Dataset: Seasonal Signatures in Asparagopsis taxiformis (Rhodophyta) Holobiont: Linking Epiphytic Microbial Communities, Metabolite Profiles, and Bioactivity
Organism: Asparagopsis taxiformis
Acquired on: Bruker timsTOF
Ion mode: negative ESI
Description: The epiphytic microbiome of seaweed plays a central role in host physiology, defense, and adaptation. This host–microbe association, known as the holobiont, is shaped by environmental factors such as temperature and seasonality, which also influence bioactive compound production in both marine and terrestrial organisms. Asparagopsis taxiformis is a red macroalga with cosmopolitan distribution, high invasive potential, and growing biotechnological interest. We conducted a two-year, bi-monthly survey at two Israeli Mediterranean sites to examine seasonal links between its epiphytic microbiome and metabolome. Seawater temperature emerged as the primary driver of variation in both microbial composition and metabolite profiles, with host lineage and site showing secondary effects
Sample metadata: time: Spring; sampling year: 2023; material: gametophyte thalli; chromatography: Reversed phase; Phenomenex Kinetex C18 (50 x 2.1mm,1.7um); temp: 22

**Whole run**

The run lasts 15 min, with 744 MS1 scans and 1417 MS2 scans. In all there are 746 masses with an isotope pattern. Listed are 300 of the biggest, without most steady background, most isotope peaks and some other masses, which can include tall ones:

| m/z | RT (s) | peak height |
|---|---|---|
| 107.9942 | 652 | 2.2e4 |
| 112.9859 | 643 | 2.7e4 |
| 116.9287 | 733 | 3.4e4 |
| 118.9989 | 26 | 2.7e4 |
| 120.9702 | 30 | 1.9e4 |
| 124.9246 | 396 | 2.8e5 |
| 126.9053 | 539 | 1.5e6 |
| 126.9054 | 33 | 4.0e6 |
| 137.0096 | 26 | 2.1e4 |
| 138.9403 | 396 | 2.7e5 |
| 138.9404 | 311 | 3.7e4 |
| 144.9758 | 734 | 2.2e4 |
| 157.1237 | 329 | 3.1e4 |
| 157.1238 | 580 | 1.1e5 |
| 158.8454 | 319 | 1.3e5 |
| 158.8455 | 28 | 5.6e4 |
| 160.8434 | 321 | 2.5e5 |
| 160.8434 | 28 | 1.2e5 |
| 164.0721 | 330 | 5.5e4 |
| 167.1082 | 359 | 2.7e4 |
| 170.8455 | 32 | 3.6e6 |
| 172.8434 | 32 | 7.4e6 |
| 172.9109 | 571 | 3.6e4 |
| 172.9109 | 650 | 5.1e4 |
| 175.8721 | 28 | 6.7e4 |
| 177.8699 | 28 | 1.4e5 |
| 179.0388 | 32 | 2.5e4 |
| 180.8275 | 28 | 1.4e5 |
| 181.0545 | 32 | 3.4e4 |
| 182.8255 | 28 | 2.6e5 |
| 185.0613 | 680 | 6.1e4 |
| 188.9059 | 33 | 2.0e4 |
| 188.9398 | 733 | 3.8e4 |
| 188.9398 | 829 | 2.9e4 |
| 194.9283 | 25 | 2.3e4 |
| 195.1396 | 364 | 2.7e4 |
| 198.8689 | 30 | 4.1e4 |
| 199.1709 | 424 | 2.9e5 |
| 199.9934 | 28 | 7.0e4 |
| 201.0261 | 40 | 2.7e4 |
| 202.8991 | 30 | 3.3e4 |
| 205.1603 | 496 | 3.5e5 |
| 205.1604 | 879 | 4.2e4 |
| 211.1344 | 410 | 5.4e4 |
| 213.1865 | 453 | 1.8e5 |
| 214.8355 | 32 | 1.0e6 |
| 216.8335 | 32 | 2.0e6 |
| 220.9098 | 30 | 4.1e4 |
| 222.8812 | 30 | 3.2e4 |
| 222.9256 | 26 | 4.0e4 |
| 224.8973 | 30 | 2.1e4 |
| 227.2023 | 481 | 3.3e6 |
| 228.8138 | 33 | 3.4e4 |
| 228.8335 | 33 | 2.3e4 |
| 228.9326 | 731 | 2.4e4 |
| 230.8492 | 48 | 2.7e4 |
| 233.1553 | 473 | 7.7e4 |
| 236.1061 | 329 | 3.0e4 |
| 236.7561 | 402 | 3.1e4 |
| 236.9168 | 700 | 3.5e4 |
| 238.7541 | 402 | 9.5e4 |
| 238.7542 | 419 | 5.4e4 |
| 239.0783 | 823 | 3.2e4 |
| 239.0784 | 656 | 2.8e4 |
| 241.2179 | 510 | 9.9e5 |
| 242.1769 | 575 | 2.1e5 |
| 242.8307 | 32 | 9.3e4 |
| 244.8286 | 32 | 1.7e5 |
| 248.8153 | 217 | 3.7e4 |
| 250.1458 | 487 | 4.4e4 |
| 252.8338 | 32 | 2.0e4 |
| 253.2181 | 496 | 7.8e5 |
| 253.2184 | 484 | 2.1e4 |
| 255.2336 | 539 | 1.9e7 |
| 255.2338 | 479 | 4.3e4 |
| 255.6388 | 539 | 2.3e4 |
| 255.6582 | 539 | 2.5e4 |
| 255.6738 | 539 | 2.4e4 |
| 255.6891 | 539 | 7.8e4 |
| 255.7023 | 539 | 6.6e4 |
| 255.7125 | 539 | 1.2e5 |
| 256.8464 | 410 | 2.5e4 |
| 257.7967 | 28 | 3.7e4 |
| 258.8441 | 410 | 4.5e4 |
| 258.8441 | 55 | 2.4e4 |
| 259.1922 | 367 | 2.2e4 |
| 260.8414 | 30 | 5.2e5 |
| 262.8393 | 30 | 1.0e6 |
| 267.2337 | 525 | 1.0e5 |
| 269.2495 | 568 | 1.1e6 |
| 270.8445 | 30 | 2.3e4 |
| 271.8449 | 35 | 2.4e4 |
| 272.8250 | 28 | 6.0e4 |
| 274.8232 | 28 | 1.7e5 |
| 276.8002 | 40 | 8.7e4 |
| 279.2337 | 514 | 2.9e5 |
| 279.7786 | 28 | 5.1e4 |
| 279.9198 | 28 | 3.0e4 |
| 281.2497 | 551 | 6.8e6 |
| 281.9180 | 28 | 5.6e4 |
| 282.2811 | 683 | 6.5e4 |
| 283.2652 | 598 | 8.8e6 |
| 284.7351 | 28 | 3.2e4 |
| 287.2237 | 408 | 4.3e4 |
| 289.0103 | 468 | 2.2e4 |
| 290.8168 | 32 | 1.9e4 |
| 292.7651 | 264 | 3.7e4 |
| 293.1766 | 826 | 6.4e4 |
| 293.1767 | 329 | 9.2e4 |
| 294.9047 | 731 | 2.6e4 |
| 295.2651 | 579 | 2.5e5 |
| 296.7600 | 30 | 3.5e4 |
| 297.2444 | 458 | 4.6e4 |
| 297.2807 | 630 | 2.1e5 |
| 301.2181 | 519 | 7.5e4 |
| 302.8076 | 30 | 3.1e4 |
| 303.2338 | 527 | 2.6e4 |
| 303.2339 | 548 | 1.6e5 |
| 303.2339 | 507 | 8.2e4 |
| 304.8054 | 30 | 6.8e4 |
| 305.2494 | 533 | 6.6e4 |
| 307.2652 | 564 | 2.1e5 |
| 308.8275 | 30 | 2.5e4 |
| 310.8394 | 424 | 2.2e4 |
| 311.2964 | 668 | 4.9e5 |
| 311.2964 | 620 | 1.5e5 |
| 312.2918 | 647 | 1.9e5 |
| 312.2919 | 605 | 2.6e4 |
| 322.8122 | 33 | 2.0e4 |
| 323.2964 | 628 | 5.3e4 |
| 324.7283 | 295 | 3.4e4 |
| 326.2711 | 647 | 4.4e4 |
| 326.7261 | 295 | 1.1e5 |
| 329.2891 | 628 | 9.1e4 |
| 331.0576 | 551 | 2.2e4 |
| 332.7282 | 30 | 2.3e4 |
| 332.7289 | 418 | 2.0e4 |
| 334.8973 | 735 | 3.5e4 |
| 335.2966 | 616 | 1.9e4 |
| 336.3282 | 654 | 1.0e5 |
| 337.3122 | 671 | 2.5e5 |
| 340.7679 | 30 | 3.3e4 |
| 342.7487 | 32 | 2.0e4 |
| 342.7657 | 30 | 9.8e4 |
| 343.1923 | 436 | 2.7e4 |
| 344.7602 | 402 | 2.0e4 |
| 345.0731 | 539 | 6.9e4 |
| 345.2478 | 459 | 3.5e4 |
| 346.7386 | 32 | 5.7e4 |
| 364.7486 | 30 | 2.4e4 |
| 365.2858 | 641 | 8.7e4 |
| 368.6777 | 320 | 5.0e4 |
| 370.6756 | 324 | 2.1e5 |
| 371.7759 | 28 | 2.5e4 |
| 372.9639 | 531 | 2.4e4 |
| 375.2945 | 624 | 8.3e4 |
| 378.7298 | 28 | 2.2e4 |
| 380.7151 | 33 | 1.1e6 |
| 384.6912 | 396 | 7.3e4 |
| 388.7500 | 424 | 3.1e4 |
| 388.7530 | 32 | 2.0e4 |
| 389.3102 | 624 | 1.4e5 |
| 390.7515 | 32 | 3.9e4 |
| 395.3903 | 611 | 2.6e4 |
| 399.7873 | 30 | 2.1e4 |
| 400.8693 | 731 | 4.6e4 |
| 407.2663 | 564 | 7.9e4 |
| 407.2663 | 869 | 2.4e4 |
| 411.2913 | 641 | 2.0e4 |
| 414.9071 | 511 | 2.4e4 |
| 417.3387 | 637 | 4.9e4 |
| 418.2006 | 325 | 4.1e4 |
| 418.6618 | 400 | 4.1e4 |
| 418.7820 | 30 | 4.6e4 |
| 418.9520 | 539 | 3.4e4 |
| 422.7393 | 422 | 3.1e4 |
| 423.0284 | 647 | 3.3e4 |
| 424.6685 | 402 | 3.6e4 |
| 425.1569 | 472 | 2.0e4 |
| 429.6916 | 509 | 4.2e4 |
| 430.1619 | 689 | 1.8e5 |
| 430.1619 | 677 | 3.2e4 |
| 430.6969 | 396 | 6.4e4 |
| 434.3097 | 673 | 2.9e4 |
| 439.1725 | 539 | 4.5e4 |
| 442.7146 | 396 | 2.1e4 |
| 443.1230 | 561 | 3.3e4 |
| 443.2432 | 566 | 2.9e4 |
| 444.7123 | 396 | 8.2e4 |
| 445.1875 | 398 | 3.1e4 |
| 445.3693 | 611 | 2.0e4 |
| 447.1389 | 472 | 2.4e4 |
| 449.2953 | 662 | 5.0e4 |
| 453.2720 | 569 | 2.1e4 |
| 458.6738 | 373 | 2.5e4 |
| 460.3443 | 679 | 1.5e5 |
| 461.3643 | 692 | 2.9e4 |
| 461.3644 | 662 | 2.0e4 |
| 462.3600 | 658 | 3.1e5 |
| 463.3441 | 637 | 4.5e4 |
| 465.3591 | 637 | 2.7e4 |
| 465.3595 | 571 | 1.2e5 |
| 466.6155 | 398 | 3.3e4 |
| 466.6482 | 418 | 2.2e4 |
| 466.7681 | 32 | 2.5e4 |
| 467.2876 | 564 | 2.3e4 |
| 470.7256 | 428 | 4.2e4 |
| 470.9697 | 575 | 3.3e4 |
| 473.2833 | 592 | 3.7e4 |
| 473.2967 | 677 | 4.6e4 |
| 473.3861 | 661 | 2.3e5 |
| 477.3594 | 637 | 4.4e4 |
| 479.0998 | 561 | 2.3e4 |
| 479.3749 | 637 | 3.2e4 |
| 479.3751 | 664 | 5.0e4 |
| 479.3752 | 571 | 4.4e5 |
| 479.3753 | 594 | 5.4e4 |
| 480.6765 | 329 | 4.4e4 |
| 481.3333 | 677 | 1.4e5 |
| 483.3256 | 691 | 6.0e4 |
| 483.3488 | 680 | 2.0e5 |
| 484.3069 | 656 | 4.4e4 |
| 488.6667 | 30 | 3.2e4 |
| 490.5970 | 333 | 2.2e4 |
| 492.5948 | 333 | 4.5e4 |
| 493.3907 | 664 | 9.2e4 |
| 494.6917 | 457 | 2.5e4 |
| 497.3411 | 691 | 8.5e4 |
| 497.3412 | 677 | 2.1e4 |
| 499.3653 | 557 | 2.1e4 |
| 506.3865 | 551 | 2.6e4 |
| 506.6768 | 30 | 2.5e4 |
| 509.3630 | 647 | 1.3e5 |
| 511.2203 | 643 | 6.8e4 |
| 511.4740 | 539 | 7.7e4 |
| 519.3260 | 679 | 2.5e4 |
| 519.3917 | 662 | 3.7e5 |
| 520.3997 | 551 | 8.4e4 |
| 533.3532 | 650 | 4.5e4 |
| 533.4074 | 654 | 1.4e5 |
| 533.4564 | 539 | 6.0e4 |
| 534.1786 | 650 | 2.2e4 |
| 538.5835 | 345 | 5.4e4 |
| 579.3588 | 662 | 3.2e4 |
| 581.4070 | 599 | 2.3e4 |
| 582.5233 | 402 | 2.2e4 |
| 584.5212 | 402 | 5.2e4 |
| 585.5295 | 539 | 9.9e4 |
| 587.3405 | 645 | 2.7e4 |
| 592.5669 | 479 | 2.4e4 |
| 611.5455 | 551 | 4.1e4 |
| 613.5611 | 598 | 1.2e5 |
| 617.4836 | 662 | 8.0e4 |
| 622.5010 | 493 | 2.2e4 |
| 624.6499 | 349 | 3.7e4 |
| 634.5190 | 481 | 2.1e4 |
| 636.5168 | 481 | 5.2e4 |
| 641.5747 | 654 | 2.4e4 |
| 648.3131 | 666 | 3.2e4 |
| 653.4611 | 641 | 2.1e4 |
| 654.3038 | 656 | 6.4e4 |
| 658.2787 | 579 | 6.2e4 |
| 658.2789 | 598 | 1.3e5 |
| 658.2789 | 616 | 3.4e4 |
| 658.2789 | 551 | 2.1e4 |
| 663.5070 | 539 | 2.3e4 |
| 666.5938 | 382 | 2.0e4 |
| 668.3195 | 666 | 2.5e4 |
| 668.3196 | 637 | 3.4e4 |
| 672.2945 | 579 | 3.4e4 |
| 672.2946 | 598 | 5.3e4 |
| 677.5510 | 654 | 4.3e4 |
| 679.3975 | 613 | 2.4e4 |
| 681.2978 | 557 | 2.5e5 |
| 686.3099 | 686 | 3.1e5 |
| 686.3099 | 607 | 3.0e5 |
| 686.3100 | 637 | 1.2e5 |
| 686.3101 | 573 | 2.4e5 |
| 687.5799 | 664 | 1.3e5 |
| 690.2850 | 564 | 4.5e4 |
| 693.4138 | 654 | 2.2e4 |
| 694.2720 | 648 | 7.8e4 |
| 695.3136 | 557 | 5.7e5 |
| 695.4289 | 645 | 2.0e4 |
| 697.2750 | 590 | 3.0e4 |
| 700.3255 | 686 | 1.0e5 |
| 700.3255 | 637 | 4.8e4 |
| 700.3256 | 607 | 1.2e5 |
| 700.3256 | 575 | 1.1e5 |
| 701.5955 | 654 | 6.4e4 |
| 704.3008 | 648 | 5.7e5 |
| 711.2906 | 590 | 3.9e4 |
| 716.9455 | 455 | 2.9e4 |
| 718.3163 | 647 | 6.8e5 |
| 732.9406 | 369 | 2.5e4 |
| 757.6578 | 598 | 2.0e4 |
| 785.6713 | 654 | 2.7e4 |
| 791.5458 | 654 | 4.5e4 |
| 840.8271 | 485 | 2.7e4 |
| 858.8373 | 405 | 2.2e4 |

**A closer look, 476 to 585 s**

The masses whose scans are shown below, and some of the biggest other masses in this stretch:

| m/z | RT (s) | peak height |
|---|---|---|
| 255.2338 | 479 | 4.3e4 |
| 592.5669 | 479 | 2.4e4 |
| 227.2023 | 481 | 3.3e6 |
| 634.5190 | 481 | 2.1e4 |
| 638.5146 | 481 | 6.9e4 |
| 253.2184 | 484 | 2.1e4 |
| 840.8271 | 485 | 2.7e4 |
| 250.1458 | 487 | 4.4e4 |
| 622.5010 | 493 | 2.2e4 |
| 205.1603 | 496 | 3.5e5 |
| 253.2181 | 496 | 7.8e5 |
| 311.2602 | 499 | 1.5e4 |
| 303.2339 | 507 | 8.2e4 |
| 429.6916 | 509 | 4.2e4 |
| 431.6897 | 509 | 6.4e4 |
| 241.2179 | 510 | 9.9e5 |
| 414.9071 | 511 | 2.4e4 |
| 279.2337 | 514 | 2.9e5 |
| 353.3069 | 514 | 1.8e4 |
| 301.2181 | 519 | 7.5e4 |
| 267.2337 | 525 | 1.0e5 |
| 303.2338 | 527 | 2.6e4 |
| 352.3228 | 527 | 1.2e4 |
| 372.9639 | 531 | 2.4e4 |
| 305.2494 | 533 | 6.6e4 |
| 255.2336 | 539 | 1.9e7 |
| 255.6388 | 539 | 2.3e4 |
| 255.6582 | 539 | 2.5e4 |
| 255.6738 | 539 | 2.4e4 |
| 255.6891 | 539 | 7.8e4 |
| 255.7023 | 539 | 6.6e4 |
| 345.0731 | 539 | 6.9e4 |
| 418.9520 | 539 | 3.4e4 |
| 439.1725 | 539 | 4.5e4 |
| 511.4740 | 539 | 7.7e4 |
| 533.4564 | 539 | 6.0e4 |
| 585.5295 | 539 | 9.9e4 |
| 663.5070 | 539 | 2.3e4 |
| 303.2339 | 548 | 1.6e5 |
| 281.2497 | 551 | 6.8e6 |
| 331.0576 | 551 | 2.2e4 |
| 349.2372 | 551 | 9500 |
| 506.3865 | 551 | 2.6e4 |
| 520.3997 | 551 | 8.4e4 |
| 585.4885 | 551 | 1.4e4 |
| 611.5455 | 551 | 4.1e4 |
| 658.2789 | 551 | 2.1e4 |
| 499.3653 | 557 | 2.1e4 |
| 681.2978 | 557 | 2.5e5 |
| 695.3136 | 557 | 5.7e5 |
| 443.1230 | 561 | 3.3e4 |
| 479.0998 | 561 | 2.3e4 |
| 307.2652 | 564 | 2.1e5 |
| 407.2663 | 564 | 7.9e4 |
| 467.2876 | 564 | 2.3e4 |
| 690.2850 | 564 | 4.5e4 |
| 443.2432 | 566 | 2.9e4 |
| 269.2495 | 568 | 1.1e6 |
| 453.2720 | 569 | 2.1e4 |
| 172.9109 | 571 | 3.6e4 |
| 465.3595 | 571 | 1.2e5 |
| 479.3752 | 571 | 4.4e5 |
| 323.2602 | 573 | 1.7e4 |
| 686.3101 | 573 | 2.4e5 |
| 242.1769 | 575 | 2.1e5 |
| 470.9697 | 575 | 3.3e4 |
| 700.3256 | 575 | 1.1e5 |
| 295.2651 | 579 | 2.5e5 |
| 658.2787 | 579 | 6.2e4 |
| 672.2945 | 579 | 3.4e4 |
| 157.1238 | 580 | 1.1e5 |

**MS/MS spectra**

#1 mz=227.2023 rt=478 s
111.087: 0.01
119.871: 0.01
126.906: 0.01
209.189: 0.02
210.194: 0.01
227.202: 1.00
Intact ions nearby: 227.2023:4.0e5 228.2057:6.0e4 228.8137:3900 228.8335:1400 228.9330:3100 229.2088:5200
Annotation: Best ion formula, uncertain: C14H27O2-. This scan alone may not settle the call.

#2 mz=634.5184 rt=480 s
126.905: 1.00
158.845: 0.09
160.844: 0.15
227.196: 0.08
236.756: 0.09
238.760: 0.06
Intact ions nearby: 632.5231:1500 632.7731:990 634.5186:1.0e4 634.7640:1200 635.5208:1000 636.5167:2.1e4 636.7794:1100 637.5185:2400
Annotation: Likely inorganic or metal-containing ion.

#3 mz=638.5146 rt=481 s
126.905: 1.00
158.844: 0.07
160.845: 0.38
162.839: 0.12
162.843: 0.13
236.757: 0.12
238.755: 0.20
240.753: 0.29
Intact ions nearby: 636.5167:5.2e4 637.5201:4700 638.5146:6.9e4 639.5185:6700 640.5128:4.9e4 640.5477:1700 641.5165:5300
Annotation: Likely inorganic or metal-containing ion.

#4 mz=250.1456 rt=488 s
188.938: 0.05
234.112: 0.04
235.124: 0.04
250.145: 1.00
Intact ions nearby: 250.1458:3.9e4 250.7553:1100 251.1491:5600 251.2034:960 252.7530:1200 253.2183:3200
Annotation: The ion is C14H20NO3-. This scan alone may not settle the call.

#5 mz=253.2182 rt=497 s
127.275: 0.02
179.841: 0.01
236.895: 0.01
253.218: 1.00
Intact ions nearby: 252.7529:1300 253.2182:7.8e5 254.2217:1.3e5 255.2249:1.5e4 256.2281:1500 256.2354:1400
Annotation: Best ion formula, uncertain: C16H29O2-. This scan alone may not settle the call.

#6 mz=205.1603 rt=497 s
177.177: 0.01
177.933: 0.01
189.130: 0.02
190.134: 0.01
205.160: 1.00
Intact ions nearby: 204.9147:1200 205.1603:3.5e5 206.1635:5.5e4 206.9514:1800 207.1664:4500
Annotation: The ion is C14H21O-. This scan alone may not settle the call.

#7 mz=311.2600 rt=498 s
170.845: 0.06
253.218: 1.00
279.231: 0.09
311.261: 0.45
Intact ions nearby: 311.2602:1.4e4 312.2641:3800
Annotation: Ion C19H35O3-, likely [M-H]- of C19H36O3; structure open. This scan alone may not settle the call.
Annotated peaks: 253.218 C16H29O2- loss of C3H6O | 311.261 C19H35O3- precursor

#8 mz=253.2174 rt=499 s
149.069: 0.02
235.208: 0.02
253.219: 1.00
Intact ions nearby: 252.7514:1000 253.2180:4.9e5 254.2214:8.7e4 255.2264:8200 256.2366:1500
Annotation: Ion C16H29O2-, likely [M-H]- of C16H30O2; structure open. Likely class: Fatty Acyls. This scan alone may not settle the call.
Annotated peaks: 235.208 C16H27O- loss of H2O | 253.219 C16H29O2- precursor

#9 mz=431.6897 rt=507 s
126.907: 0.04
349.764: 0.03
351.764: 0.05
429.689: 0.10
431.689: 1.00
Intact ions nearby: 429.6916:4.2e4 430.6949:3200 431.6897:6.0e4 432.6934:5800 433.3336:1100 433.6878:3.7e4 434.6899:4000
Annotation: Likely inorganic or metal-containing ion. This scan alone may not settle the call.

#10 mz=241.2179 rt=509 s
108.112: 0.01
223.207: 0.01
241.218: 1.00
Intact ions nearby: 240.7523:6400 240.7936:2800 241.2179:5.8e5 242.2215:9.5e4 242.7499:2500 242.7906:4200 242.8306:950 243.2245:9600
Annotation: Ion C15H29O2-, likely [M-H]- of C15H30O2; structure open. This scan alone may not settle the call.
Candidates for C15H30O2 [M-H]-, with the chance of each: Pentadecanoic acid, CCCCCCCCCCCCCCC(=O)O 11% | 7,11-dimethyltridecanoic acid, CCC(C)CCCC(C)CCCCCC(=O)O 7% | 8,12-dimethyltridecanoic acid, CC(C)CCCC(C)CCCCCCC(=O)O 6% | none of these 76%
Annotated peaks: 223.207 C15H27O- loss of H2O | 241.218 C15H29O2- precursor

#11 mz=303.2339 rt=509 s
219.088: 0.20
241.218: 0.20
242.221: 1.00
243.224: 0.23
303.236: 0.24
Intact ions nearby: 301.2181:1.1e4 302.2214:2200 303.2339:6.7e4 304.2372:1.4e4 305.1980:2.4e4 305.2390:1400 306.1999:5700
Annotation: The ion is C20H31O2-. This scan alone may not settle the call. Some main peaks are unassigned, so the spectrum may be mixed.

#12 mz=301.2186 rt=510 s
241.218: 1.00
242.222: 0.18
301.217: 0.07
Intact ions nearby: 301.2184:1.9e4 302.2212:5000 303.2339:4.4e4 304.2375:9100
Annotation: Ion C20H29O2-, likely [M-H]- of C20H30O2; structure open.

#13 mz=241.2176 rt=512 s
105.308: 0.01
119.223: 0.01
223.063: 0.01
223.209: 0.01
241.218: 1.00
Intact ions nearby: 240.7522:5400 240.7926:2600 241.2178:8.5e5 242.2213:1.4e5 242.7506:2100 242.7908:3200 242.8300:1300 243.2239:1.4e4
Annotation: The ion is C15H29O2-. This scan alone may not settle the call.

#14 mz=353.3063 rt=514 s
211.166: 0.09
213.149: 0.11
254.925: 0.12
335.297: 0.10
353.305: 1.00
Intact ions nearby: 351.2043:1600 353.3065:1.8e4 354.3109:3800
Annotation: The ion is C22H41O3-.

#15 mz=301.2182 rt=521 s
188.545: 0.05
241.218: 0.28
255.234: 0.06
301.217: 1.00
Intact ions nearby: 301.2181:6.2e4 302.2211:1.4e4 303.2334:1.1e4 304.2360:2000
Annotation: The ion is C20H29O2-.

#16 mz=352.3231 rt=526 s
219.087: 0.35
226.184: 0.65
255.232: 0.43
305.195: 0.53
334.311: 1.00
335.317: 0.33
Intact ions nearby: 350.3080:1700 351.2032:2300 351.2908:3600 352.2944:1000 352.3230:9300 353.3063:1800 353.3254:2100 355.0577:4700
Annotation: The ion is C22H42NO2-. This scan alone may not settle the call.

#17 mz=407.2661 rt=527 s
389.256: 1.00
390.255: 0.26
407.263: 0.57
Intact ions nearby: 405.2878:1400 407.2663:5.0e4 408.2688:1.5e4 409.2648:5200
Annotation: Best ion formula, uncertain: C20H39O8-. This scan alone may not settle the call.
Annotated peaks: 389.256 C20H37O7- loss of H2O | 407.263 C20H39O8- precursor

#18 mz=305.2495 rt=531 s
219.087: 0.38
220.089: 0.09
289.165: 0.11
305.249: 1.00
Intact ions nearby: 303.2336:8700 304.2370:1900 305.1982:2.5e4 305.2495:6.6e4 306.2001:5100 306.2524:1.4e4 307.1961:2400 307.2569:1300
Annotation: Best ion formula, uncertain: C20H33O2-. This scan alone may not settle the call.

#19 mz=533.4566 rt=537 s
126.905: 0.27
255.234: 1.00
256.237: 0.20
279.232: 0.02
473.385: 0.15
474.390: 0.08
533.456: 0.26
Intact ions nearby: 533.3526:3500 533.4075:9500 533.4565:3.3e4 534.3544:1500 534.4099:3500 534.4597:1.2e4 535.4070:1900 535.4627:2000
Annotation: The ion is C32H62NaO4-. Another ion of the same compound would help confirm this.
Annotated peaks: 255.234 C16H31O2- | 533.456 C32H62NaO4- precursor

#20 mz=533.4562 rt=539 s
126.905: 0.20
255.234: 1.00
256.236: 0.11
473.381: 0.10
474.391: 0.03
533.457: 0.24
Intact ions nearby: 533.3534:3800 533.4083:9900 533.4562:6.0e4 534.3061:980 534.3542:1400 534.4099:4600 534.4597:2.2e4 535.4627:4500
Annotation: The ion is C32H62NaO4-. Another ion of the same compound would help confirm this.
Annotated peaks: 255.234 C16H31O2- | 533.457 C32H62NaO4- precursor

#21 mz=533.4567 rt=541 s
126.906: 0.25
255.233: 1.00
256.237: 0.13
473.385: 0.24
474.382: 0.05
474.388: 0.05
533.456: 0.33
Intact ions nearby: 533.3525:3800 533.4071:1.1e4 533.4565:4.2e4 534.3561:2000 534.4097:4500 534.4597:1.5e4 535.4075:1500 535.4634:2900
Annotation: The ion is C32H62NaO4-. Another ion of the same compound would help confirm this.
Annotated peaks: 255.233 C16H31O2- | 533.456 C32H62NaO4- precursor

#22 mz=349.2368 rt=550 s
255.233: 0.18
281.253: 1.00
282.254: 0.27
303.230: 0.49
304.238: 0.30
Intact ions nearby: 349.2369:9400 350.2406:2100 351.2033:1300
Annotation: The ion is C19H34NaO4-. Another ion of the same compound would help confirm this.

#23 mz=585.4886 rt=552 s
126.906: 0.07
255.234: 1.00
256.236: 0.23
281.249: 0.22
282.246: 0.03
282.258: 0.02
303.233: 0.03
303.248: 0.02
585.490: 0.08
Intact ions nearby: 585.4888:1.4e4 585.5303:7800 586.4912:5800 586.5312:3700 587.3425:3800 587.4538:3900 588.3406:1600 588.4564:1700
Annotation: Best ion formula, uncertain: C36H66NaO4-. Another ion of the same compound would help confirm this.
Annotated peaks: 255.234 C16H31O2- | 281.249 C18H33O2- | 585.490 C36H66NaO4- precursor

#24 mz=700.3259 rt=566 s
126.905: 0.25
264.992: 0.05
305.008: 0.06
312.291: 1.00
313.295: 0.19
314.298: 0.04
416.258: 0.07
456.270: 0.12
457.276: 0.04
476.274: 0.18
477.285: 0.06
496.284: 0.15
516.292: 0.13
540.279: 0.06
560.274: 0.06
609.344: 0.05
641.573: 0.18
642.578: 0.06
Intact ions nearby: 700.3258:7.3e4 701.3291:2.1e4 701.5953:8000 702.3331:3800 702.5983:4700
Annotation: Formula only (level 4): C35H46F3N7O3S, [M-H]-.
Annotated peaks: 312.291 C19H38NO2-

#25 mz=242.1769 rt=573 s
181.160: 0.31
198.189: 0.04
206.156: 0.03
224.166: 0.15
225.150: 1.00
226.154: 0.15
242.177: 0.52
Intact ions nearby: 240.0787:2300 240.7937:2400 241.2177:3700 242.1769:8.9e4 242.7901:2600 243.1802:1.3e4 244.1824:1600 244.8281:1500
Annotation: Ion C13H24NO3-, likely [M-H]- of C13H25NO3; structure open.
Candidates for C13H25NO3 [M-H]-, with the chance of each: 13-amino-13-oxotridecanoic acid, NC(=O)CCCCCCCCCCCC(=O)O (in silico) 17% | none of these 83%
Annotated peaks: 181.160 C12H21O- loss of CH3NO2 | 224.166 C13H22NO2- loss of H2O | 225.150 C13H21O3- loss of NH3 | 242.177 C13H24NO3- precursor

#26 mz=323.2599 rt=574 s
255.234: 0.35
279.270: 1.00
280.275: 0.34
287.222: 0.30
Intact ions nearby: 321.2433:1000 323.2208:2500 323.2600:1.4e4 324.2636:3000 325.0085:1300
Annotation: The ion is C20H35O3-.
Annotated peaks: 255.234 C16H31O2- loss of C4H4O | 279.270 C19H35O- loss of CO2

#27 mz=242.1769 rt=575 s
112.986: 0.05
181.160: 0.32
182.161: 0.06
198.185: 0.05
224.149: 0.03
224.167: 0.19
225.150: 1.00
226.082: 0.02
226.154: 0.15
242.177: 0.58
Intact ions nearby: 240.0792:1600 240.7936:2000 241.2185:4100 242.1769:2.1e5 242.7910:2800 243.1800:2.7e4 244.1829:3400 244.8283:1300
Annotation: Ion C13H24NO3-, likely [M-H]- of C13H25NO3; structure open. Likely class: Fatty Acyls.
Candidates for C13H25NO3 [M-H]-, with the chance of each: 13-amino-13-oxotridecanoic acid, NC(=O)CCCCCCCCCCCC(=O)O (in silico) 17% | none of these 83%
Annotated peaks: 181.160 C12H21O- loss of CH3NO2 | 224.167 C13H22NO2- loss of H2O | 225.150 C13H21O3- loss of NH3 | 242.177 C13H24NO3- precursor

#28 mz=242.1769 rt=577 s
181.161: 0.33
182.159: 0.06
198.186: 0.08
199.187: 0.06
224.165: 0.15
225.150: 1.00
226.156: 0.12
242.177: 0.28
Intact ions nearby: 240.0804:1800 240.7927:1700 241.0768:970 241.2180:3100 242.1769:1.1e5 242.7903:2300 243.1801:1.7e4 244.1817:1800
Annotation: Ion C13H24NO3-, likely [M-H]- of C13H25NO3; structure open. Likely class: Fatty Acyls.
Candidates for C13H25NO3 [M-H]-, with the chance of each: 13-amino-13-oxotridecanoic acid, NC(=O)CCCCCCCCCCCC(=O)O (in silico) 17% | none of these 83%
Annotated peaks: 198.186 C12H24NO- loss of CO2 | 224.165 C13H22NO2- loss of H2O | 225.150 C13H21O3- loss of NH3 | 242.177 C13H24NO3- precursor

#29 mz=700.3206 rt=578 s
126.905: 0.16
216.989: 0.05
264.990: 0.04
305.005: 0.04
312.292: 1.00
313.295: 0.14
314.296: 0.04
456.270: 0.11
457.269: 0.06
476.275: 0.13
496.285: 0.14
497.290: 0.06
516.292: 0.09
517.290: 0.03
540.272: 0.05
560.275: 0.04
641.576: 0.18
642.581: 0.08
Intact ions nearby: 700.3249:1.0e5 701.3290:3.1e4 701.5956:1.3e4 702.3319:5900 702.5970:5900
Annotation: Tentative formulas, best first: C41H45F3N3O2S- 0.15.

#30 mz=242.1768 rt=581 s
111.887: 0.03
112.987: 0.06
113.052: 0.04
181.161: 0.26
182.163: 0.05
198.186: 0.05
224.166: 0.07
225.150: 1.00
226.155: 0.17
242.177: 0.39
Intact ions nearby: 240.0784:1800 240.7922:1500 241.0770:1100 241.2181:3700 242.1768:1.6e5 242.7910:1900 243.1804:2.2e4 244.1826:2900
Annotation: Ion C13H24NO3-, likely [M-H]- of C13H25NO3; structure open. Likely class: Fatty Acyls.
Candidates for C13H25NO3 [M-H]-, with the chance of each: 13-amino-13-oxotridecanoic acid, NC(=O)CCCCCCCCCCCC(=O)O (in silico) 18% | none of these 82%
Annotated peaks: 198.186 C12H24NO- loss of CO2 | 224.166 C13H22NO2- loss of H2O | 225.150 C13H21O3- loss of NH3 | 242.177 C13H24NO3- precursor

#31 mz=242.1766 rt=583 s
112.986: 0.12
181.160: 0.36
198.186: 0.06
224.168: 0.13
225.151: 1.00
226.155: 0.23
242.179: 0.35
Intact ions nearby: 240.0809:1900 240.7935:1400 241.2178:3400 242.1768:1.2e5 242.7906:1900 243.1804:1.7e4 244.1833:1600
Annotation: Ion C13H24NO3-, likely [M-H]- of C13H25NO3; structure open.
Candidates for C13H25NO3 [M-H]-, with the chance of each: 13-amino-13-oxotridecanoic acid, NC(=O)CCCCCCCCCCCC(=O)O (in silico) 18% | none of these 82%
Annotated peaks: 181.160 C12H21O- loss of CH3NO2 | 198.186 C12H24NO- loss of CO2 | 225.151 C13H21O3- loss of NH3 | 242.179 C13H24NO3- precursor

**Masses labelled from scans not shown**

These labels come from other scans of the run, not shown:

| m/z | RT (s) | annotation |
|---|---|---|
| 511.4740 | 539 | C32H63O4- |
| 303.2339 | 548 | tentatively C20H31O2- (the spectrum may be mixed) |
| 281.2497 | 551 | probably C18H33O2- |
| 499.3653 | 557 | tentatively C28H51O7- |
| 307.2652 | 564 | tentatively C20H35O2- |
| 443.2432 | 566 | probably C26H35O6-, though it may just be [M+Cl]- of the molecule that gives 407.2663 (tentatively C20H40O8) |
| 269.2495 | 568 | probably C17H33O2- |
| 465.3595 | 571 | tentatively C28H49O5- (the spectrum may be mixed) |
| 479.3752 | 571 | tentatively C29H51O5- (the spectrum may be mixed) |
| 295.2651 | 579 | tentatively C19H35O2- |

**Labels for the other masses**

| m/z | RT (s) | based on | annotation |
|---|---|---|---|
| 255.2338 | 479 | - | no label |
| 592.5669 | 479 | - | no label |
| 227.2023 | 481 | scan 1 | tentatively C14H27O2- |
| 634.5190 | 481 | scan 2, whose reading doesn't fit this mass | no label |
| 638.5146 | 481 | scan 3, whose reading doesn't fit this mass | no label |
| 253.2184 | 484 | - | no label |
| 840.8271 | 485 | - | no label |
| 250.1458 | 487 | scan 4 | probably C14H20NO3- |
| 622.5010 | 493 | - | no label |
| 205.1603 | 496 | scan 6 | probably C14H21O- |
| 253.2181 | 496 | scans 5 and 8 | probably C16H30O2 [M-H]- |
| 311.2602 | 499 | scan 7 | probably C19H36O3 [M-H]- |
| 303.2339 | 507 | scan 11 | probably C20H31O2- (the spectrum may be mixed) |
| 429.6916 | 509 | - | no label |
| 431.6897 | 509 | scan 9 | probably an inorganic or metal-containing ion |
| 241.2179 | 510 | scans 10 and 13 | probably C15H30O2 [M-H]- |
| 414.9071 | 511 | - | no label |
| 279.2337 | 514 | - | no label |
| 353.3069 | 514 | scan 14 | probably C22H41O3- |
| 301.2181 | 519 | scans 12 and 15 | probably C20H30O2 [M-H]- |
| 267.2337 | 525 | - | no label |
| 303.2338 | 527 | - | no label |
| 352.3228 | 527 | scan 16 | probably C22H42NO2- |
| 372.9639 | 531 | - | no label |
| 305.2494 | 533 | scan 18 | tentatively C20H33O2- |
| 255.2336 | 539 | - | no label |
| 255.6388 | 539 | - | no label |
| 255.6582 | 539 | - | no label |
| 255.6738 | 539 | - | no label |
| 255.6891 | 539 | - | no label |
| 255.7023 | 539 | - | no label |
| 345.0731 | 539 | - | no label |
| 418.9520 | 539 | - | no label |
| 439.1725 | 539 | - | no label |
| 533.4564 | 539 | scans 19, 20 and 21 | probably C32H62NaO4- |
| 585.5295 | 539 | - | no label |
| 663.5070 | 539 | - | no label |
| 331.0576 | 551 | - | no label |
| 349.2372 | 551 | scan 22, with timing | probably [M-H+HCOONa]- of the molecule that gives 281.2497 (C18H34O2) |
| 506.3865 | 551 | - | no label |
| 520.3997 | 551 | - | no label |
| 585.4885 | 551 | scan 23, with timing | probably [2M+Na-2H]- of the molecule that gives 281.2497 (C18H34O2) |
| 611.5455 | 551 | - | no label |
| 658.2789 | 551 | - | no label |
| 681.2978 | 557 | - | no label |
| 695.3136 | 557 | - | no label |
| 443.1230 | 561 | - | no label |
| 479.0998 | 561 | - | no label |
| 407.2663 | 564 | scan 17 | tentatively C20H39O8-, which with 453.2720 fits [M-H]- of C20H40O8 |
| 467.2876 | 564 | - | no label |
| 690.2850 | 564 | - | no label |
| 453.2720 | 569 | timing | probably [M+HCOO]- of the molecule that gives 407.2663 (tentatively C20H40O8) |
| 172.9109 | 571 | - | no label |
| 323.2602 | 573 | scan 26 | C20H35O3- |
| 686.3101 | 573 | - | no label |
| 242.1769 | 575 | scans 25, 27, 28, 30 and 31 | probably C13H25NO3 [M-H]- |
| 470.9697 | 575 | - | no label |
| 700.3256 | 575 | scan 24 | probably C35H46F3N7O3S [M-H]- |
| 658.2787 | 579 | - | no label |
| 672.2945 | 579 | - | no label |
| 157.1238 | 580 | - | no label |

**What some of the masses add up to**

- At 551 s, 3 masses probably come from one molecule, C18H34O2: 281.2497 [M-H]-, 349.2372 [M-H+HCOONa]- and 585.4885 [2M+Na-2H]-.
- At 564 s, 2 masses probably come from one molecule, C20H40O8: 407.2663 [M-H]- and 453.2720 [M+HCOO]-.